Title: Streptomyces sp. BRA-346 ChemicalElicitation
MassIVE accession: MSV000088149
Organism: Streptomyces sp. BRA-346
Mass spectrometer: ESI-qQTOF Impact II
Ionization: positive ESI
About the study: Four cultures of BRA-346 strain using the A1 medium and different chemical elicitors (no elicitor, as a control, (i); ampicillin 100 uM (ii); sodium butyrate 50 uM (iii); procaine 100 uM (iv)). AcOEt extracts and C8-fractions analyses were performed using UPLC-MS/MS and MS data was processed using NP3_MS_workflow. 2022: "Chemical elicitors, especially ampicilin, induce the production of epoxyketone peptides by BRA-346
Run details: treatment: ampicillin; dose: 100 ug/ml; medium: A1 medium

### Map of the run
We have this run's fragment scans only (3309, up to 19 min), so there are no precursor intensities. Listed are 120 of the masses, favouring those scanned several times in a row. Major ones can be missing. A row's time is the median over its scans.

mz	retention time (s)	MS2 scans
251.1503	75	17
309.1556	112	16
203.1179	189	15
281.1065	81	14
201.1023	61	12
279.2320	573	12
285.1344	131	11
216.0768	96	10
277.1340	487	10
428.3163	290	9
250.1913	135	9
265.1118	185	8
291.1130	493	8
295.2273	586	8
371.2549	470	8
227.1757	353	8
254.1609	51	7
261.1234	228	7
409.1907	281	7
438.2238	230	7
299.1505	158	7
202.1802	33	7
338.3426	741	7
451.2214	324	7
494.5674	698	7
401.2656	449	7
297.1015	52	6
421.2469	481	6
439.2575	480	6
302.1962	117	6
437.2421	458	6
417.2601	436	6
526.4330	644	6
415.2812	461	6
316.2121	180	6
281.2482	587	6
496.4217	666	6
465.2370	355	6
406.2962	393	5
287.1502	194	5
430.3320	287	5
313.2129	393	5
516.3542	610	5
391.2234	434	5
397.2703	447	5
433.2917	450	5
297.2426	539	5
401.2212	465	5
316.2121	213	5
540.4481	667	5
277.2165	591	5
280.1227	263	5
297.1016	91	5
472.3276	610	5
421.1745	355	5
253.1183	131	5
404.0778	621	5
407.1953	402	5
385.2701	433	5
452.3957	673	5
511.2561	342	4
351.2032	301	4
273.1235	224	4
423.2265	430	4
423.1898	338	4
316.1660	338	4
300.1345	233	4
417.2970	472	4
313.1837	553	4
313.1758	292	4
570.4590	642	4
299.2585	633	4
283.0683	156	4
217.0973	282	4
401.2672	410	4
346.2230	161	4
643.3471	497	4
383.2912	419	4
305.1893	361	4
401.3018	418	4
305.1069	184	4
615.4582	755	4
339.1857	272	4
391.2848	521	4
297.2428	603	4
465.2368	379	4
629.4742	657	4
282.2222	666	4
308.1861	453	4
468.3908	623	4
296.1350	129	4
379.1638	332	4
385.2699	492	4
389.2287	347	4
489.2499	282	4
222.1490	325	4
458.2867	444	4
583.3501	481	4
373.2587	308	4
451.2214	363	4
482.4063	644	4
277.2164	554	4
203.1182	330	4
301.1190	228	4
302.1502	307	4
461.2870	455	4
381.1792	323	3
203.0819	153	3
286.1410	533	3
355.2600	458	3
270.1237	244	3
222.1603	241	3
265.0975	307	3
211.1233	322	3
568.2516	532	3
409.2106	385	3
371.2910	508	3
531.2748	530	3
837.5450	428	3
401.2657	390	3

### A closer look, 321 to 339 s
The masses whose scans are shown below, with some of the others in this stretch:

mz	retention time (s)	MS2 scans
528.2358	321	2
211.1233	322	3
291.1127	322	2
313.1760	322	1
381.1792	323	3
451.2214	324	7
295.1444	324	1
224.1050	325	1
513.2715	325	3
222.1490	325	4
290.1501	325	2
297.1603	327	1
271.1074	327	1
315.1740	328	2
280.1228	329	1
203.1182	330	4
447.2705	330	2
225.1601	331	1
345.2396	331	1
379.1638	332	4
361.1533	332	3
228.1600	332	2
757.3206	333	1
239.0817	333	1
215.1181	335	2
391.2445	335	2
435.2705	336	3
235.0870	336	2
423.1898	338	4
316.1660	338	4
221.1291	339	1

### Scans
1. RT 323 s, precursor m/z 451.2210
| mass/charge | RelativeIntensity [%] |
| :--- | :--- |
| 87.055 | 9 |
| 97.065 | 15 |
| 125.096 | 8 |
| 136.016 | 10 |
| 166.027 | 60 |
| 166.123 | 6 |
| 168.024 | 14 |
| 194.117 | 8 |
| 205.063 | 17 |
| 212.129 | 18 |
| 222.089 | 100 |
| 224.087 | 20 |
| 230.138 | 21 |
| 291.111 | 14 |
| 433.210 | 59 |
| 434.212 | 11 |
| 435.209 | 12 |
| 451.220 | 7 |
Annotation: By mass alone: 87.055 C3H7N2O+.

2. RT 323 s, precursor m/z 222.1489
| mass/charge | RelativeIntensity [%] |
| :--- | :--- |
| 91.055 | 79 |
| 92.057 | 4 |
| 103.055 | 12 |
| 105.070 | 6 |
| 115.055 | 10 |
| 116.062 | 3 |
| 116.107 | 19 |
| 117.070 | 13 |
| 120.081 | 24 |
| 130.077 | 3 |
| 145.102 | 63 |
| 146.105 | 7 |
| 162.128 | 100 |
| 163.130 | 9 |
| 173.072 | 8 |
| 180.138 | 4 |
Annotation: Composition C13H20NO2+; not identified further. Likely class: Benzene and substituted derivatives.
Annotated peaks:
- 91.055 C7H7+
- 103.055 C8H7+
- 105.070 C8H9+
- 115.055 C9H7+
- 116.107 C6H14NO+
- 117.070 C9H9+
- 120.081 C8H10N+
- 145.102 C11H13+ (loss of C2H7NO2)
- 162.128 C11H16N+ (loss of C2H4O2)

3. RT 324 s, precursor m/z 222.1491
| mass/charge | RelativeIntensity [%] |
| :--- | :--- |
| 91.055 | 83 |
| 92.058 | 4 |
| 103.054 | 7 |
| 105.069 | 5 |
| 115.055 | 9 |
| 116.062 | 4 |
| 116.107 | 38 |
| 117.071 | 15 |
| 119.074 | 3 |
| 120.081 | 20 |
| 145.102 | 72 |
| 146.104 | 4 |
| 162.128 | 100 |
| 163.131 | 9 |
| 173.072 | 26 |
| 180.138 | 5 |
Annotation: Composition C13H20NO2+; not identified further. Likely class: Benzene and substituted derivatives.
Annotated peaks:
- 91.055 C7H7+
- 103.054 C8H7+
- 115.055 C9H7+
- 116.107 C6H14NO+
- 117.071 C9H9+
- 120.081 C8H10N+
- 145.102 C11H13+ (loss of C2H7NO2)
- 162.128 C11H16N+ (loss of C2H4O2)
- 180.138 C11H18NO+ (loss of C2H2O)

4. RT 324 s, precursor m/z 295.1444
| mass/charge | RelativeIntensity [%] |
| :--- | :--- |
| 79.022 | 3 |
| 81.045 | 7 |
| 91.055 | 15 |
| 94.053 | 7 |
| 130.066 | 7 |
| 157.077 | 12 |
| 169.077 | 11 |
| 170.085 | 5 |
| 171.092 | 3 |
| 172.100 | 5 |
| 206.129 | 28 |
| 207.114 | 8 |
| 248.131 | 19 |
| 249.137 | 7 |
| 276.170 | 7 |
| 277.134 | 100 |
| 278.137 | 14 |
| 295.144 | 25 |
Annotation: Likely formula C18H18N2O2 ([M+H]+, ion C18H19N2O2+).
Annotated peaks:
- 81.045 C4H5N2+
- 91.055 C7H7+
- 130.066 C9H8N+
- 157.077 C10H9N2+
- 169.077 C11H9N2+
- 207.114 C11H15N2O2+ (loss of C7H4)
- 248.131 C17H16N2+•
- 277.134 C18H17N2O+ (loss of H2O)
- 295.144 precursor

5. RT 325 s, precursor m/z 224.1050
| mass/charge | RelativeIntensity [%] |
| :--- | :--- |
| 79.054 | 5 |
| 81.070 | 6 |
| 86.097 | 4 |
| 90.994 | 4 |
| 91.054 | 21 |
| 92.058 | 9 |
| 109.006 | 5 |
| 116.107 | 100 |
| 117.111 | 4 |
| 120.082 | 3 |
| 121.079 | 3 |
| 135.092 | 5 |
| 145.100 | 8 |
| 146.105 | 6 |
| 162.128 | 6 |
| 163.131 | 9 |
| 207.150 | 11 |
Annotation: By mass alone: 135.092 C8H11N2+, 91.054 C7H7+, 81.070 C6H9+. Commonly read as 91.054 (benzyl or tropylium), though other structures fit. Ranked ion formulas (unconfirmed): C8H19NO4P+, score 0.19.

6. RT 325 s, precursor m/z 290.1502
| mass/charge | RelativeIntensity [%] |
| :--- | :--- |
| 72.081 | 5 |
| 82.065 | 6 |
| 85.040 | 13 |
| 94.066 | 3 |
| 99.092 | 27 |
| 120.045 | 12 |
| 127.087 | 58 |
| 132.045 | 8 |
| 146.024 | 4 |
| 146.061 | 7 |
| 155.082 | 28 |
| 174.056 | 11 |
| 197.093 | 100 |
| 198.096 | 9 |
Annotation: Likely formula C15H19N3O3 ([M+H]+, ion C15H20N3O3+).
Annotated peaks:
- 72.081 C4H10N+
- 82.065 C5H8N+
- 85.040 C3H5N2O+
- 99.092 C5H11N2+
- 120.045 C7H6NO+
- 127.087 C6H11N2O+
- 132.045 C8H6NO+
- 146.061 C9H8NO+
- 155.082 C7H11N2O2+
- 174.056 C10H8NO2+
- 197.093 C9H13N2O3+ (loss of C6H7N)

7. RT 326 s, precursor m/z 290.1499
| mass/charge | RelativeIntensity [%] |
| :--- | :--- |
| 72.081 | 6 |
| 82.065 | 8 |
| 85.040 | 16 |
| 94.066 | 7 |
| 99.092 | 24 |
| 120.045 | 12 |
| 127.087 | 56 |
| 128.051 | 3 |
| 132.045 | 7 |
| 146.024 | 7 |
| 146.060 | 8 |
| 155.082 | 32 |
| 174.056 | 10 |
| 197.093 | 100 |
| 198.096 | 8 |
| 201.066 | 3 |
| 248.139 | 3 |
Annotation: Likely formula C15H19N3O3 ([M+H]+, ion C15H20N3O3+).
Annotated peaks:
- 72.081 C4H10N+
- 82.065 C5H8N+
- 85.040 C3H5N2O+
- 94.066 C6H8N+
- 99.092 C5H11N2+
- 120.045 C7H6NO+
- 127.087 C6H11N2O+
- 132.045 C8H6NO+
- 146.060 C9H8NO+
- 155.082 C7H11N2O2+
- 174.056 C10H8NO2+
- 197.093 C9H13N2O3+ (loss of C6H7N)

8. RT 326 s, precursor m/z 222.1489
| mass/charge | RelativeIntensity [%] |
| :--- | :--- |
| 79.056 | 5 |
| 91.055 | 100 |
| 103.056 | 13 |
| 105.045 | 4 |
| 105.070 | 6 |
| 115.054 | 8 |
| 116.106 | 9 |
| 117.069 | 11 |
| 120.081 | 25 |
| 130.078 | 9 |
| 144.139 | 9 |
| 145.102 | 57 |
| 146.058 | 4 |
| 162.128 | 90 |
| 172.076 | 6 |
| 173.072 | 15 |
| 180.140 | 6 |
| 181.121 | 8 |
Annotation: Composition C13H20NO2+; not identified further. Likely class: Benzene and substituted derivatives.
Annotated peaks:
- 91.055 C7H7+
- 105.070 C8H9+
- 115.054 C9H7+
- 120.081 C8H10N+
- 145.102 C11H13+ (loss of C2H7NO2)
- 162.128 C11H16N+ (loss of C2H4O2)
- 180.140 C11H18NO+ (loss of C2H2O)

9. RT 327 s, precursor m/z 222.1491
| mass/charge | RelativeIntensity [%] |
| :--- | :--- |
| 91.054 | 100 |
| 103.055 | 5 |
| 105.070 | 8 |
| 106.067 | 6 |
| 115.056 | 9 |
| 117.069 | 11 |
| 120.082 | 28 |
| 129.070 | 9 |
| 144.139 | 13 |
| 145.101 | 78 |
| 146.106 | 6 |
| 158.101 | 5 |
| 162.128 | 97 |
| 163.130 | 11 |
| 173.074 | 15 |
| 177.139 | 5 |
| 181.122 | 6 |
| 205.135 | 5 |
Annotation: Composition C13H20NO2+; not identified further. Likely class: Benzene and substituted derivatives.
Annotated peaks:
- 91.054 C7H7+
- 103.055 C8H7+
- 105.070 C8H9+
- 120.082 C8H10N+
- 129.070 C10H9+
- 145.101 C11H13+ (loss of C2H7NO2)
- 162.128 C11H16N+ (loss of C2H4O2)

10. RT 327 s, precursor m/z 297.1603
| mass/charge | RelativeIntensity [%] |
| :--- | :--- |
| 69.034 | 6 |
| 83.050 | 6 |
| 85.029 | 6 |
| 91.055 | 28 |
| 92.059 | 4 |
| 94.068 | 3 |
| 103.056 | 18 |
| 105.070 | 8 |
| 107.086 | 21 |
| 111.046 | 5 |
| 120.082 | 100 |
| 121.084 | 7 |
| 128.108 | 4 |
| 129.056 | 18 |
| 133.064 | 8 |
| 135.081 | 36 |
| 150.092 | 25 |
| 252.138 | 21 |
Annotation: Composition C18H21N2O2+; not identified further.
Annotated peaks:
- 69.034 C4H5O+
- 83.050 C5H7O+
- 85.029 C4H5O2+
- 91.055 C7H7+
- 103.056 C8H7+
- 105.070 C8H9+
- 107.086 C8H11+
- 120.082 C8H10N+
- 135.081 C9H11O+
- 150.092 C9H12NO+
- 252.138 C17H18NO+ (loss of CH3NO)
Possible structures for C18H20N2O2 [M+H]+ (probability):
- NC(Cc1ccccc1)C(=O)NC(C=O)Cc1ccccc1: 12%
- none of these: 88%

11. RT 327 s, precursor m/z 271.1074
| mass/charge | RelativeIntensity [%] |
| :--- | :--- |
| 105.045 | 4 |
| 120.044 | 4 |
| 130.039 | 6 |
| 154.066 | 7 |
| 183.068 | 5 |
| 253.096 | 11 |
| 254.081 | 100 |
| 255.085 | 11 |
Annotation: Likely formula C15H14N2O3 ([M+H]+, ion C15H15N2O3+).
Annotated peaks:
- 120.044 C7H6NO+
- 154.066 C11H8N+
- 254.081 C15H12NO3+ (loss of NH3)
Possible structures for C15H14N2O3 [M+H]+ (probability):
- COc1cc(C2NC(=O)c3ccccc3N2)ccc1O: 13%
- COc1cccc(C2NC(=O)c3ccccc3N2)c1O: 5%
- none of these: 82%

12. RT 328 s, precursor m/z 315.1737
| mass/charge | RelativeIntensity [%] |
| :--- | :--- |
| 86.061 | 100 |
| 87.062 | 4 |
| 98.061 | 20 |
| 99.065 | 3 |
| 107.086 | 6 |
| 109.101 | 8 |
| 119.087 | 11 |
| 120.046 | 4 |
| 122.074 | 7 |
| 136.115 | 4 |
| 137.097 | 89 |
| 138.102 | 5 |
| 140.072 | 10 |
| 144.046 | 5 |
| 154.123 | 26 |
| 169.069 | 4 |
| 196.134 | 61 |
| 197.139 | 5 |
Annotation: By mass alone: 137.097 C9H13O+, 119.087 C9H11+, 109.101 C8H13+, 107.086 C8H11+, 98.061 C5H8NO+, 86.061 C4H8NO+. Ranked ion formulas (unconfirmed): C15H27N2O3S+, score 0.45.

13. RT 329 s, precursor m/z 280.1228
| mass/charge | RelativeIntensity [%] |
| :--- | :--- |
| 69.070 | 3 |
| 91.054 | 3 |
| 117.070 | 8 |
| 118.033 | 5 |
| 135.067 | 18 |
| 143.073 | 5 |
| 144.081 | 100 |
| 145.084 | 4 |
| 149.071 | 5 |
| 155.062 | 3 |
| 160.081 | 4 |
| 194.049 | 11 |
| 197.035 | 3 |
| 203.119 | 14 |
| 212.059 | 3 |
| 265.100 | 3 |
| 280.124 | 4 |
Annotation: By mass alone: 144.081 C10H10N+, 117.070 C9H9+.

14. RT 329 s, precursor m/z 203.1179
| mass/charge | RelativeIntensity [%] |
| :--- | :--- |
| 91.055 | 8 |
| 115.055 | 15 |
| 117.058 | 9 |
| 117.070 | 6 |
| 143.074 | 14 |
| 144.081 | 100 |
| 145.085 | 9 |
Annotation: Putatively N-Acetyltryptamine (C12H14N2O, [M+H]+): CC(=O)NCCc1c[nH]c2ccccc12.
Annotated peaks:
- 91.055 C7H7+
- 115.055 C9H7+ (loss of C3H8N2O)
- 117.070 C9H9+ (loss of C3H6N2O)
- 143.074 C10H9N+•
- 144.081 C10H10N+ from *CCc1c[nH]c2ccccc12

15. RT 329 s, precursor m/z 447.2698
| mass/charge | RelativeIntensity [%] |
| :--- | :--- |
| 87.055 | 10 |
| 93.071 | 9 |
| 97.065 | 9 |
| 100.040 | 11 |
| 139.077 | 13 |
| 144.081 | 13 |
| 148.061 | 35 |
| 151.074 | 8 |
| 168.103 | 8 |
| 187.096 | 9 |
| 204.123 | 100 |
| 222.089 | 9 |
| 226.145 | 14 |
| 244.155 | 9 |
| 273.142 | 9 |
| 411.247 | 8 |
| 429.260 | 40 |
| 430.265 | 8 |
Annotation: Precursor loses H2O to 429.260. By mass alone: 144.081 C10H10N+, 100.040 C4H6NO2+, 93.071 C7H9+, 87.055 C3H7N2O+.

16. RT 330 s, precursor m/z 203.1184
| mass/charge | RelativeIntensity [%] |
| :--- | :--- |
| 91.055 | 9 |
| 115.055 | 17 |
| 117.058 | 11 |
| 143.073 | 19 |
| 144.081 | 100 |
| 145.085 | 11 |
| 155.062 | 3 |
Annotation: Neutral formula C12H14N2O ([M+H]+); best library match N-Acetyltryptamine, SMILES CC(=O)NCCc1c[nH]c2ccccc12.
Annotated peaks:
- 91.055 C7H7+
- 115.055 C9H7+ (loss of C3H8N2O)
- 117.058 C8H7N+•
- 143.073 C10H9N+•
- 144.081 C10H10N+ from *CCc1c[nH]c2ccccc12
- 155.062 C10H7N2+

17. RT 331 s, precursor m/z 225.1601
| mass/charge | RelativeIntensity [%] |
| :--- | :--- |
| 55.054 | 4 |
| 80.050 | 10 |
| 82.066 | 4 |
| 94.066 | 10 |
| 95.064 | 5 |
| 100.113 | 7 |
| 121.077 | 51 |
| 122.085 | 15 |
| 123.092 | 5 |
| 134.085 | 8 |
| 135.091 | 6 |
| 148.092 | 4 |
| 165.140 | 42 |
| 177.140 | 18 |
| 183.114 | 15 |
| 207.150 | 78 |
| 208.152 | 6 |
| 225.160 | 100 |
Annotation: Composition C12H21N2O2+; not identified further.
Annotated peaks:
- 55.054 C4H7+
- 80.050 C5H6N+
- 82.066 C5H8N+
- 94.066 C6H8N+
- 100.113 C6H14N+
- 121.077 C7H9N2+
- 122.085 C7H10N2+•
- 123.092 C7H11N2+
- 134.085 C8H10N2+•
- 135.091 C8H11N2+ (loss of C4H10O2)
- 165.140 C10H17N2+ (loss of C2H4O2)
- 177.140 C11H17N2+ (loss of CH4O2)
- 183.114 C9H15N2O2+ (loss of C3H6)
- 207.150 C12H19N2O+ (loss of H2O)
- 225.160 precursor

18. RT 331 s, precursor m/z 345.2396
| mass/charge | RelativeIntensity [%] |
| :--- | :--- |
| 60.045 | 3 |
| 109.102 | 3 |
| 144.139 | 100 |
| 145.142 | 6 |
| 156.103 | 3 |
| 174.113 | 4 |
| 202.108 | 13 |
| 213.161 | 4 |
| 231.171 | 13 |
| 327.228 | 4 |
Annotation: Ranked ion formulas (unconfirmed): C17H33N2O5+, score 0.83. The first would be C17H32N2O5 as [M+H]+. If C17H33N2O5+: fragment formulas: 327.228 C17H31N2O4+, 231.171 C11H23N2O3+, 202.108 C9H16NO4+, 174.113 C8H16NO3+, 144.139 C8H18NO+.

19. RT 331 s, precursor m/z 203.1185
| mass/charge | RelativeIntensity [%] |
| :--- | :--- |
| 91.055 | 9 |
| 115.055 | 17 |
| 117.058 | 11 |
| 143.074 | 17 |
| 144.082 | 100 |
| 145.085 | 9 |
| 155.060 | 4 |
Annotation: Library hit: N-Acetyltryptamine; C12H14N2O; [M+H]+; CC(=O)NCCc1c[nH]c2ccccc12. Regioisomers cannot be ruled out by MS2.
Annotated peaks:
- 91.055 C7H7+
- 115.055 C9H7+ (loss of C3H8N2O)
- 117.058 C8H7N+•
- 143.074 C10H9N+•
- 144.082 C10H10N+ from *CCc1c[nH]c2ccccc12
- 155.060 C10H7N2+

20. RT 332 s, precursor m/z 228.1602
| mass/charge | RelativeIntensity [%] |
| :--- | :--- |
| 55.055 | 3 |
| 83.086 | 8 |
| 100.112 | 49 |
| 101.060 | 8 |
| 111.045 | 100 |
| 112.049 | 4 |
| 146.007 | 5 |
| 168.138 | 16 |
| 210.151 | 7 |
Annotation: Likely formula C12H21NO3 ([M+H]+, ion C12H22NO3+).
Annotated peaks:
- 83.086 C6H11+
- 100.112 C6H14N+
- 101.060 C5H9O2+
- 111.045 C6H7O2+
- 168.138 C10H18NO+ (loss of C2H4O2)
- 210.151 C12H20NO2+ (loss of H2O)
Possible structures for C12H21NO3 [M+H]+ (probability):
- C=CCCCCNC(=O)CCCCC(=O)O (in silico): 9%
- 6-(cyclohexylamino)-6-oxohexanoic acid, O=C(O)CCCCC(=O)NC1CCCCC1: 6%
- none of these: 85%

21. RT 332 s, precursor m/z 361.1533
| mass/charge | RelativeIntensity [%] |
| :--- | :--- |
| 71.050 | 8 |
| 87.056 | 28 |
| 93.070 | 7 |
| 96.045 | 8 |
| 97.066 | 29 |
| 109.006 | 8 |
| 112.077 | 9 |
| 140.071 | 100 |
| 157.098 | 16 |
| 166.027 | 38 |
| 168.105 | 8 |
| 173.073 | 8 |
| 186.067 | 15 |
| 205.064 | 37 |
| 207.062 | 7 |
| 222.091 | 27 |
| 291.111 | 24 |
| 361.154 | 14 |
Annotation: By mass alone: 157.098 C7H13N2O2+, 112.077 C6H10NO+, 97.066 C6H9O+, 96.045 C5H6NO+, 93.070 C7H9+, 87.056 C3H7N2O+, 71.050 C4H7O+. Ranked ion formulas (unconfirmed): C15H26N2O6P+, score 0.24.

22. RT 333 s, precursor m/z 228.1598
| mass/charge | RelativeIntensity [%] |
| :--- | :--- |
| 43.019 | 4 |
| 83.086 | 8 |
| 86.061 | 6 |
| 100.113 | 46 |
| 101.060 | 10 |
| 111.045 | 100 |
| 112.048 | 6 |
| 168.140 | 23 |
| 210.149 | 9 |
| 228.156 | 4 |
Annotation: Likely formula C12H21NO3 ([M+H]+, ion C12H22NO3+).
Annotated peaks:
- 83.086 C6H11+
- 86.061 C4H8NO+
- 100.113 C6H14N+
- 101.060 C5H9O2+
- 111.045 C6H7O2+
- 168.140 C10H18NO+ (loss of C2H4O2)
- 210.149 C12H20NO2+ (loss of H2O)
Possible structures for C12H21NO3 [M+H]+ (probability):
- C=CCCCCNC(=O)CCCCC(=O)O (in silico): 9%
- 6-(cyclohexylamino)-6-oxohexanoic acid, O=C(O)CCCCC(=O)NC1CCCCC1: 6%
- none of these: 85%

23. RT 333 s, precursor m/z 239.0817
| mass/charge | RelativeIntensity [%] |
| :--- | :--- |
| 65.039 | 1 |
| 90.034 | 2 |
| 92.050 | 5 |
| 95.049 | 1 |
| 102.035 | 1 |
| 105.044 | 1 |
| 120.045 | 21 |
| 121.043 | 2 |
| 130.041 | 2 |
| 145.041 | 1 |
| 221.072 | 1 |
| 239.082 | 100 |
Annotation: Composition C14H11N2O2+; not identified further.
Annotated peaks:
- 65.039 C5H5+
- 90.034 C6H4N+
- 92.050 C6H6N+
- 102.035 C7H4N+
- 120.045 C7H6NO+
- 221.072 C14H9N2O+ (loss of H2O)
- 239.082 precursor

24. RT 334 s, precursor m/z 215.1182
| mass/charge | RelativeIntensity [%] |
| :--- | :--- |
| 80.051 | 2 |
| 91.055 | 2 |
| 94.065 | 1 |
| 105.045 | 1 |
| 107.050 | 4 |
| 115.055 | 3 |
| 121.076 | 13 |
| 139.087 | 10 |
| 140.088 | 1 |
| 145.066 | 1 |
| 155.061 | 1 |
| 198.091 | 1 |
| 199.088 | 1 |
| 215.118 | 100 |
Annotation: Likely formula C13H14N2O ([M+H]+, ion C13H15N2O+).
Annotated peaks:
- 80.051 C5H6N+
- 91.055 C7H7+
- 94.065 C6H8N+
- 105.045 C6H5N2+
- 107.050 C7H7O+
- 115.055 C9H7+
- 121.076 C7H9N2+ (loss of C6H6O)
- 139.087 C7H11N2O+ (loss of C6H4)
- 145.066 C10H9O+ (loss of C3H6N2)
- 155.061 C10H7N2+ (loss of C3H8O)
- 198.091 C13H12NO+ (loss of NH3)
- 199.088 C12H11N2O+ (loss of CH4)
- 215.118 precursor
Possible structures for C13H14N2O [M+H]+ (probability):
- 4-[(5,6-dimethylpyrazin-2-yl)methyl]phenol, Cc1ncc(Cc2ccc(O)cc2)nc1C: 7%
- Cc1cnc(C)c(Cc2ccc(O)cc2)n1 (in silico): 3%
- none of these: 90%

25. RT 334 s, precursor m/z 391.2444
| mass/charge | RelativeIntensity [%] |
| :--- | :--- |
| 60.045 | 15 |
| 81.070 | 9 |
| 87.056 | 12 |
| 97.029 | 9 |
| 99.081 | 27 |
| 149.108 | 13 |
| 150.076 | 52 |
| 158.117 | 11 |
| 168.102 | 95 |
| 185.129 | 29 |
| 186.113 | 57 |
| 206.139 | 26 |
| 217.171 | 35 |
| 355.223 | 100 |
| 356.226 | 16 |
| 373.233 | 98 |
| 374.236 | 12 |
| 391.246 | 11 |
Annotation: Likely formula C18H34N2O7 ([M+H]+, ion C18H35N2O7+).
Annotated peaks:
- 60.045 C2H6NO+
- 81.070 C6H9+
- 87.056 C3H7N2O+
- 97.029 C5H5O2+
- 99.081 C6H11O+
- 149.108 C9H13N2+
- 150.076 C5H12NO4+
- 168.102 C9H14NO2+
- 185.129 C9H17N2O2+
- 186.113 C9H16NO3+
- 206.139 C9H20NO4+
- 355.223 C18H31N2O5+ (loss of 2 H2O)
- 373.233 C18H33N2O6+ (loss of H2O)
- 391.246 precursor

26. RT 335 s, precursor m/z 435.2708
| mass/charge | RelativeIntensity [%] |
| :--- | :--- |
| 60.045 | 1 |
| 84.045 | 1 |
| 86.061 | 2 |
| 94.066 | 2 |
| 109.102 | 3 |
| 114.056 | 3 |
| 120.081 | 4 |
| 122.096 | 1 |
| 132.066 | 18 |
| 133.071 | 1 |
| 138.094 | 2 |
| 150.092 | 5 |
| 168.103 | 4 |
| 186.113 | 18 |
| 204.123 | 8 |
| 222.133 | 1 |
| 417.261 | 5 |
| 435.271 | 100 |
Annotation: Tentative composition C20H39N2O8+.
Annotated peaks:
- 60.045 C2H6NO+
- 84.045 C4H6NO+
- 86.061 C4H8NO+
- 94.066 C6H8N+
- 109.102 C8H13+
- 114.056 C5H8NO2+
- 120.081 C8H10N+
- 122.096 C8H12N+
- 132.066 C5H10NO3+
- 150.092 C9H12NO+
- 168.103 C9H14NO2+
- 186.113 C9H16NO3+
- 204.123 C9H18NO4+
- 417.261 C20H37N2O7+ (loss of H2O)
- 435.271 precursor

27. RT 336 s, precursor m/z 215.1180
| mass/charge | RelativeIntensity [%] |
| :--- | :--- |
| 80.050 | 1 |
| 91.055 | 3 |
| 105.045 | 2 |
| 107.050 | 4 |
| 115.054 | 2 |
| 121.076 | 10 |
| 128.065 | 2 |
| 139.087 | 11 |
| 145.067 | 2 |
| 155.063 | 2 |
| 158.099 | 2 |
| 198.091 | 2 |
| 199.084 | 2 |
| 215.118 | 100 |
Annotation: Likely formula C13H14N2O ([M+H]+, ion C13H15N2O+).
Annotated peaks:
- 80.050 C5H6N+
- 91.055 C7H7+
- 105.045 C6H5N2+
- 107.050 C7H7O+
- 115.054 C9H7+
- 121.076 C7H9N2+ (loss of C6H6O)
- 139.087 C7H11N2O+ (loss of C6H4)
- 215.118 precursor
Possible structures for C13H14N2O [M+H]+ (probability):
- 4-[(5,6-dimethylpyrazin-2-yl)methyl]phenol, Cc1ncc(Cc2ccc(O)cc2)nc1C: 7%
- Cc1cnc(C)c(Cc2ccc(O)cc2)n1 (in silico): 3%
- none of these: 90%

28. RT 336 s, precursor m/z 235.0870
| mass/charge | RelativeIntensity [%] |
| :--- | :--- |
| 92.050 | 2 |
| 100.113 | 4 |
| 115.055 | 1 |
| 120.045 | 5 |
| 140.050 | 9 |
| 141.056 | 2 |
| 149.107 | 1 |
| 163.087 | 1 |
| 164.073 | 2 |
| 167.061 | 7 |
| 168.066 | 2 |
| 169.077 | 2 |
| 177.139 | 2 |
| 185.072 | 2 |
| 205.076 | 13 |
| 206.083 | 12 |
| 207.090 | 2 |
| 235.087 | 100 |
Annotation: Likely formula C15H10N2O ([M+H]+, ion C15H11N2O+).
Annotated peaks:
- 92.050 C6H6N+
- 115.055 C9H7+
- 120.045 C7H6NO+
- 140.050 C10H6N+ (loss of C5H5NO)
- 167.061 C11H7N2+ (loss of C4H4O)
- 169.077 C11H9N2+ (loss of C4H2O)
- 185.072 C11H9N2O+ (loss of C4H2)
- 205.076 C14H9N2+ (loss of CH2O)
- 235.087 precursor
Possible structures for C15H10N2O [M+H]+ (probability):
- Cc1cc(=O)c2nccc3c4ccccc4n1c23: 21%
- 1-(furan-2-yl)-9H-pyrido[3,4-b]indole, c1coc(-c2nccc3c2[nH]c2ccccc23)c1: 4%
- 1-(furan-3-yl)-9H-pyrido[3,4-b]indole, c1ccc2c(c1)[nH]c1c(-c3ccoc3)nccc12: 3%
- none of these: 72%

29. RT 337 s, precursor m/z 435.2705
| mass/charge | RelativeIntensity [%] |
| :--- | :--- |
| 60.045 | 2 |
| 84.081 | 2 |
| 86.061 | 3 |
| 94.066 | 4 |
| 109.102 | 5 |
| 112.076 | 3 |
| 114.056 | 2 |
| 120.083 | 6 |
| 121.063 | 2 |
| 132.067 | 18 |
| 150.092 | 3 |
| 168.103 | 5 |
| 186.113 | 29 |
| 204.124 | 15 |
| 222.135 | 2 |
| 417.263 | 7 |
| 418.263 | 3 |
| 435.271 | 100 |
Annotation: Tentative composition C20H39N2O8+.
Annotated peaks:
- 60.045 C2H6NO+
- 84.081 C5H10N+
- 86.061 C4H8NO+
- 94.066 C6H8N+
- 109.102 C8H13+
- 112.076 C6H10NO+
- 114.056 C5H8NO2+
- 132.067 C5H10NO3+
- 150.092 C9H12NO+
- 168.103 C9H14NO2+
- 186.113 C9H16NO3+
- 204.124 C9H18NO4+
- 222.135 C9H20NO5+
- 417.263 C20H37N2O7+ (loss of H2O)
- 435.271 precursor

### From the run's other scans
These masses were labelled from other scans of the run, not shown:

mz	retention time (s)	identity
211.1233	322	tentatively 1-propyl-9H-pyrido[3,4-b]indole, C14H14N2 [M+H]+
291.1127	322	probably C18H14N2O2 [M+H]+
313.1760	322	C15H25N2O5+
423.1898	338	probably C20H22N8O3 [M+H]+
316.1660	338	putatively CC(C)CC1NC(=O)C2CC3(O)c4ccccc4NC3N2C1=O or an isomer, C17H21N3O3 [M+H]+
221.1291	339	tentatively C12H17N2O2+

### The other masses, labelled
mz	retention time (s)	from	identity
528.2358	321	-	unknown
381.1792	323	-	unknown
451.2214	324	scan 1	unknown
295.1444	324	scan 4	probably C18H18N2O2 [M+H]+
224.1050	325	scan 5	unknown
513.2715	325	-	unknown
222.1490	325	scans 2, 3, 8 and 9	C13H20NO2+
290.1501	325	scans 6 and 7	probably C15H19N3O3 [M+H]+
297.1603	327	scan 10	C18H21N2O2+
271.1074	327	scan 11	probably C15H14N2O3 [M+H]+
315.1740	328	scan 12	unknown
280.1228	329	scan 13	unknown
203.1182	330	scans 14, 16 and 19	putatively N-Acetyltryptamine, C12H14N2O [M+H]+
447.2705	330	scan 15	unknown
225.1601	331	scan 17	C12H21N2O2+
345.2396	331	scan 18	unknown
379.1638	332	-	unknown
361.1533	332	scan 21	unknown
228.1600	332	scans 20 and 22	probably C12H21NO3 [M+H]+
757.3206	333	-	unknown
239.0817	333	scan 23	C14H11N2O2+
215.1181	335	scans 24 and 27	probably C13H14N2O [M+H]+
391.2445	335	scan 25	probably C18H34N2O7 [M+H]+
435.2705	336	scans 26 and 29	tentatively C20H39N2O8+
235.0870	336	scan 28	probably C15H10N2O [M+H]+